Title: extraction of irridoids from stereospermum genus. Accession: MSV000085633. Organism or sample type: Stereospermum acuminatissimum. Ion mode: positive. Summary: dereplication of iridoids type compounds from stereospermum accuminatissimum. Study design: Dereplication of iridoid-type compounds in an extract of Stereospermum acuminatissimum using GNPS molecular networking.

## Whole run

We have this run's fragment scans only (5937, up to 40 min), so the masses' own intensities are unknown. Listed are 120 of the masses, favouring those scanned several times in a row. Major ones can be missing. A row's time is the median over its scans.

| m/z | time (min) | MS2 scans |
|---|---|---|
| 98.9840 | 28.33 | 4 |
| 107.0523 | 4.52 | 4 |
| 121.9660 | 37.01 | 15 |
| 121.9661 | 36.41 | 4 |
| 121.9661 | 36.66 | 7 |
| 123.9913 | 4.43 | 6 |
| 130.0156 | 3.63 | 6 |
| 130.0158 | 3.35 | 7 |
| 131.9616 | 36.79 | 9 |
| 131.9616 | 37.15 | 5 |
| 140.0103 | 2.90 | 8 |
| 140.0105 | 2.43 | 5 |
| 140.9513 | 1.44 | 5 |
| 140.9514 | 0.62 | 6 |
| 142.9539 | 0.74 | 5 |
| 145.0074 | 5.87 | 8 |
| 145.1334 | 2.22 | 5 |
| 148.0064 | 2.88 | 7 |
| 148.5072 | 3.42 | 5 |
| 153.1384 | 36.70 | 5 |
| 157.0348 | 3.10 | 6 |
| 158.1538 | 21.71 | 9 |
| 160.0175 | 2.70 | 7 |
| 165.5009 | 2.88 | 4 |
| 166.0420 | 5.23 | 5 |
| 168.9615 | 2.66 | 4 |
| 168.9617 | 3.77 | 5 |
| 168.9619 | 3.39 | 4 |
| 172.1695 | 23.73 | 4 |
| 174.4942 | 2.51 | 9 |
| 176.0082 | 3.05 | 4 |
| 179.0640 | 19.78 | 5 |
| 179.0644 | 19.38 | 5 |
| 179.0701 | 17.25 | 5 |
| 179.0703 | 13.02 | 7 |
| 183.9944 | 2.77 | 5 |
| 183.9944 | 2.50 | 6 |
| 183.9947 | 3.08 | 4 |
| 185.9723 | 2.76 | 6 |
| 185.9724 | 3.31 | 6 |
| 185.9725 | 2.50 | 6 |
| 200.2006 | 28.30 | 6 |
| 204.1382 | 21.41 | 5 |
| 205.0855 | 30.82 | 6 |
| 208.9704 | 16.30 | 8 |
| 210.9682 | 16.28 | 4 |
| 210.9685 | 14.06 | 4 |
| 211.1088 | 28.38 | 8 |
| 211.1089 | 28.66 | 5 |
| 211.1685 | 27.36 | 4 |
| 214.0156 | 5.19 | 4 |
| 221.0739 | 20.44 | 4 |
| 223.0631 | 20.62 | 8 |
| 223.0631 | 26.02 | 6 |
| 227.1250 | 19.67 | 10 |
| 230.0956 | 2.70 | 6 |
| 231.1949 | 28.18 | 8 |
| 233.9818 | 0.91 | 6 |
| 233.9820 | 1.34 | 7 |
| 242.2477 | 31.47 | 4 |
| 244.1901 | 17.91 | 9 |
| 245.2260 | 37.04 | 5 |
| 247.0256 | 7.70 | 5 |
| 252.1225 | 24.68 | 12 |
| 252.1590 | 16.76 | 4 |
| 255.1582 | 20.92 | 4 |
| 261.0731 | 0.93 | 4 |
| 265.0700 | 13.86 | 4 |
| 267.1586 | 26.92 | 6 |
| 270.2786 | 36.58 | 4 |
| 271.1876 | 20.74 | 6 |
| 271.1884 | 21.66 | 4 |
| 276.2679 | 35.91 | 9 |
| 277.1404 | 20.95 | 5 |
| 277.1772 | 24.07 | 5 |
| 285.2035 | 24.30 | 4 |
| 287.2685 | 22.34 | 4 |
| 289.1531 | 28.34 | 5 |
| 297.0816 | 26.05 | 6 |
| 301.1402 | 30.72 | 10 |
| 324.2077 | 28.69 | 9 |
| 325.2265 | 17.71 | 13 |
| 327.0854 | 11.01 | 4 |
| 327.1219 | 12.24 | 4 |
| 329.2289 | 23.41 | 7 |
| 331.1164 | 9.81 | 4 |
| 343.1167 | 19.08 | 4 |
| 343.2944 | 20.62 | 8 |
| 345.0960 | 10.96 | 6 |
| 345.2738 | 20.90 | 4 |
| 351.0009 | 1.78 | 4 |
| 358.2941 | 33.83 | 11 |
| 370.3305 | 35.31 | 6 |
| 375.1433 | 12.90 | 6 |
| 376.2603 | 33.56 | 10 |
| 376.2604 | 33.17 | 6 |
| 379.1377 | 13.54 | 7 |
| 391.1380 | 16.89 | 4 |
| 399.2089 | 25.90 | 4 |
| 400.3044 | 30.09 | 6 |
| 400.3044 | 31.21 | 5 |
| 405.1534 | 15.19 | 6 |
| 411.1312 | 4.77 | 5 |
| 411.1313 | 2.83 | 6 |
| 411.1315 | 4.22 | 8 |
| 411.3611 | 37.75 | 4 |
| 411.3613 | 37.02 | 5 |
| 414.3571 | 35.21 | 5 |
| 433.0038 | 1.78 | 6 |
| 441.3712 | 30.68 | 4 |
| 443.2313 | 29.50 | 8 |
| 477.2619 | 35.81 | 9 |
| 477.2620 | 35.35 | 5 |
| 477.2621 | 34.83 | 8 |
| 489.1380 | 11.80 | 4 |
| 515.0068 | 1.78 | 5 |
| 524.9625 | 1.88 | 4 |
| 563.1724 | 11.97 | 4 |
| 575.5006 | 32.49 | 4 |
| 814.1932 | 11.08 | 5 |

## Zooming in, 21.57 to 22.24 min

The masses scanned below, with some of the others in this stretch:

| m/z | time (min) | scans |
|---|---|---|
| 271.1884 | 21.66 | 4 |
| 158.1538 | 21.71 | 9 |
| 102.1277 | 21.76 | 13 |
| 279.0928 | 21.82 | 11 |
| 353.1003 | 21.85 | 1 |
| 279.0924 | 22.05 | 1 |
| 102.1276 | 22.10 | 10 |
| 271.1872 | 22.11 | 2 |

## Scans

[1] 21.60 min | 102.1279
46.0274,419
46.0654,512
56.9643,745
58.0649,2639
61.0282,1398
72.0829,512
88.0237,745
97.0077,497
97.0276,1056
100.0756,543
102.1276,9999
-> Ion formula C6H16N+; adduct and structure open. This scan alone may not settle the call.

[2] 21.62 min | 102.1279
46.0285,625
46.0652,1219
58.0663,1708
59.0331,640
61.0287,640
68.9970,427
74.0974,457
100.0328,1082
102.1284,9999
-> Ion formula C6H16N+; adduct and structure open. This scan alone may not settle the call.

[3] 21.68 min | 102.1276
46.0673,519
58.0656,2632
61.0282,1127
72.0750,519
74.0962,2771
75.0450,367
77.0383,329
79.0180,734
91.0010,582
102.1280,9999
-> [M+H]+ of C6H15N; best candidate, uncertain: Triethylamine, CCN(CC)CC. This scan alone may not settle the call.
Chance of each structure for C6H15N [M+H]+: Triethylamine, CCN(CC)CC (0.66); something else (0.34)
Annotated peaks: 102.1280 precursor; 74.0962 C4H12N+; 58.0656 C3H8N+

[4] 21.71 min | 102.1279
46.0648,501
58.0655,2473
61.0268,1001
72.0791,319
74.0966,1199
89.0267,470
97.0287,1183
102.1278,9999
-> Likely Triethylamine, CCN(CC)CC (C6H15N, [M+H]+).
Chance of each structure for C6H15N [M+H]+: Triethylamine, CCN(CC)CC (0.71); something else (0.29)
Annotated peaks: 102.1278 precursor; 74.0966 C4H12N+; 58.0655 C3H8N+; 46.0648 C2H8N+

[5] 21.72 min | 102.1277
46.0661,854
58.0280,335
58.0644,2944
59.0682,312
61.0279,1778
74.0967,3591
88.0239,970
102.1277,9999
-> [M+H]+ of C6H15N; best candidate, uncertain: Triethylamine, CCN(CC)CC. Likely class: Organonitrogen compounds. This scan alone may not settle the call.
Chance of each structure for C6H15N [M+H]+: Triethylamine, CCN(CC)CC (0.66); something else (0.34)
Annotated peaks: 102.1277 precursor; 74.0967 C4H12N+; 58.0644 C3H8N+; 46.0661 C2H8N+

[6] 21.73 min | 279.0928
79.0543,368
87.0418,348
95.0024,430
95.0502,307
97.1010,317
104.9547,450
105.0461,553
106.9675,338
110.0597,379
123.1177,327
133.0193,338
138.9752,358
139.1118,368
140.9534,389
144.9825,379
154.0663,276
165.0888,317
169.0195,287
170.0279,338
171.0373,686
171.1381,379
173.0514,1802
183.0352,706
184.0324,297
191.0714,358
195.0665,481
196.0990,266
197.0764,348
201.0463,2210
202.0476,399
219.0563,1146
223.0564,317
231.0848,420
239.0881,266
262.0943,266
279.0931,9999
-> Likely Triphenylphosphine oxide, O=P(c1ccccc1)(c1ccccc1)c1ccccc1 (C18H15OP, [M+H]+).

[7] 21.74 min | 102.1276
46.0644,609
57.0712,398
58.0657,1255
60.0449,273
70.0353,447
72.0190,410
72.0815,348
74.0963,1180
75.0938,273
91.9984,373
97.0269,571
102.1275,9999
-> Likely formula C6H15N ([M+H]+, ion C6H16N+).
Chance of each structure for C6H15N [M+H]+: Triethylamine, CCN(CC)CC (0.46); hexylamine, CCCCCCN (0.20); methanidyl(pentan-2-yl)azanium, [CH2-][NH2+]C(C)CCC (0.06); N,N-dimethylbutylamine, CCCCN(C)C (0.06); something else (0.22)
Annotated peaks: 102.1275 precursor; 74.0963 C4H12N+; 72.0815 C4H10N+; 58.0657 C3H8N+; 46.0644 C2H8N+

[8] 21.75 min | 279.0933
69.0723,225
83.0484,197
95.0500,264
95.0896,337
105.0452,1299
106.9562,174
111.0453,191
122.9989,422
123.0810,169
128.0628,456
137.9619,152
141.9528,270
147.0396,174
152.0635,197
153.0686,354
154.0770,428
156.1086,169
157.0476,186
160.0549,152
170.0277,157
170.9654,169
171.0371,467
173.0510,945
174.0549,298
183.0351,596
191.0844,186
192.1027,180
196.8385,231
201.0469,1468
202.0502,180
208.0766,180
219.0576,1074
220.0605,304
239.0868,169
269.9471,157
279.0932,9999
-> C18H15OP, seen as [M+H]+; assigned to Triphenylphosphine oxide, O=P(c1ccccc1)(c1ccccc1)c1ccccc1.

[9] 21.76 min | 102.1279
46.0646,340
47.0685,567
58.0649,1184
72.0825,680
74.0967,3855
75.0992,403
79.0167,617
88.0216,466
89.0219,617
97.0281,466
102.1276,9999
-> Losses from the precursor: C2H4 to 74.0967. Fragments with one fitting formula: 74.0967 C4H12N+, 58.0649 C3H8N+, 46.0646 C2H8N+. No confident formula. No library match.

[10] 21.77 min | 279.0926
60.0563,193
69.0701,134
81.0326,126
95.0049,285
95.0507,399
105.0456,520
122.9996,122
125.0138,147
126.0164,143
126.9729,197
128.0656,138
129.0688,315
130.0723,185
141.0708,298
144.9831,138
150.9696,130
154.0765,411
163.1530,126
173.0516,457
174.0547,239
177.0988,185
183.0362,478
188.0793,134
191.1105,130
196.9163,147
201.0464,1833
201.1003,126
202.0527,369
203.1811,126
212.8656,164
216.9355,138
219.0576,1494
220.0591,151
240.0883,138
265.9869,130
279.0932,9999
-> C18H15OP, seen as [M+H]+; assigned to Triphenylphosphine oxide, O=P(c1ccccc1)(c1ccccc1)c1ccccc1.

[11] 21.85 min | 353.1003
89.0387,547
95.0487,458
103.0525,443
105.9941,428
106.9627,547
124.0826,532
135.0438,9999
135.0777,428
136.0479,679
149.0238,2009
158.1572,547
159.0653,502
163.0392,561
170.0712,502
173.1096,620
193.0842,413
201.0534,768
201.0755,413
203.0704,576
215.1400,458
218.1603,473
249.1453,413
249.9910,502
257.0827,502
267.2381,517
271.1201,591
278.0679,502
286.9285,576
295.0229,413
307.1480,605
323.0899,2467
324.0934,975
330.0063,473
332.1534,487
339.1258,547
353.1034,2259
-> Best ion formula, uncertain: C20H17O6+.
Annotated peaks: 353.1034 precursor; 203.0704 C12H11O3+; 163.0392 C9H7O3+; 149.0238 C8H5O3+; 135.0438 C8H7O2+; 95.0487 C6H7O+; 89.0387 C7H5+

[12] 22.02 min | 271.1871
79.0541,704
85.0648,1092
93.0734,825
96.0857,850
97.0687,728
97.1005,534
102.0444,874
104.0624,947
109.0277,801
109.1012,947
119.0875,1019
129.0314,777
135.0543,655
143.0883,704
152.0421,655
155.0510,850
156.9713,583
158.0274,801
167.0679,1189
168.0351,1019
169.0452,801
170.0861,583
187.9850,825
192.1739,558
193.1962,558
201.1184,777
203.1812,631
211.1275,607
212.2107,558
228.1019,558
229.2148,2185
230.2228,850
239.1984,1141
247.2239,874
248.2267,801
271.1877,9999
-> No confident formula. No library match.

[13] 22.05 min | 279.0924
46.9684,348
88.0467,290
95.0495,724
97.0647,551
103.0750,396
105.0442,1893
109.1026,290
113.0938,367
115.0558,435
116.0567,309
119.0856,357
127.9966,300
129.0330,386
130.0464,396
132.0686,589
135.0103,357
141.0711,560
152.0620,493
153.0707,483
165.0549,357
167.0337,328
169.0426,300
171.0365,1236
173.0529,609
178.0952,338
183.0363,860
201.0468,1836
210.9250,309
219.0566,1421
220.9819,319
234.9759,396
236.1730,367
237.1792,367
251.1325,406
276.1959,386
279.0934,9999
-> Ion formula C18H16OP+; adduct and structure open.

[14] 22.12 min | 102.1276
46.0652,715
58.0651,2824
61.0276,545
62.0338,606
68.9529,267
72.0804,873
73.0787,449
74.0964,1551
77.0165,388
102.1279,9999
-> Likely formula C6H15N ([M+H]+, ion C6H16N+).
Chance of each structure for C6H15N [M+H]+: Triethylamine, CCN(CC)CC (0.38); something else (0.62)
Annotated peaks: 102.1279 precursor; 74.0964 C4H12N+; 72.0804 C4H10N+; 58.0651 C3H8N+; 46.0652 C2H8N+

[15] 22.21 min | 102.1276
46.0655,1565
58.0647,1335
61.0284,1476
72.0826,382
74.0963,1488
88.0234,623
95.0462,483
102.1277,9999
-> Likely formula C6H15N ([M+H]+, ion C6H16N+).
Chance of each structure for C6H15N [M+H]+: Triethylamine, CCN(CC)CC (0.39); something else (0.61)
Annotated peaks: 102.1277 precursor; 74.0963 C4H12N+; 58.0647 C3H8N+; 46.0655 C2H8N+

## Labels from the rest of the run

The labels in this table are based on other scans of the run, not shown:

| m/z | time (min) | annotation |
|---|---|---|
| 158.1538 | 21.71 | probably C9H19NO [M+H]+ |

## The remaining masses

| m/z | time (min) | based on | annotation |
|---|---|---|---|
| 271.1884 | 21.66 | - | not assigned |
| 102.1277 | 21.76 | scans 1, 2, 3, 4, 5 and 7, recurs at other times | likely Triethylamine, C6H15N [M+H]+, usually a lab contaminant (perhaps background, or a peak's tail) |
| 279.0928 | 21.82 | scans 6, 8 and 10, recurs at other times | likely Triphenylphosphine oxide, C18H15OP [M+H]+, usually a lab contaminant (perhaps background, or a peak's tail) |
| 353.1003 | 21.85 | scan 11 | tentatively C20H17O6+ |
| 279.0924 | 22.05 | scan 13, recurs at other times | probably C18H16OP+ (perhaps background, or a peak's tail) |
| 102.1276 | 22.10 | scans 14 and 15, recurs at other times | probably C6H15N [M+H]+ (perhaps background, or a peak's tail) |
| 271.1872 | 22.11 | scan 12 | not assigned |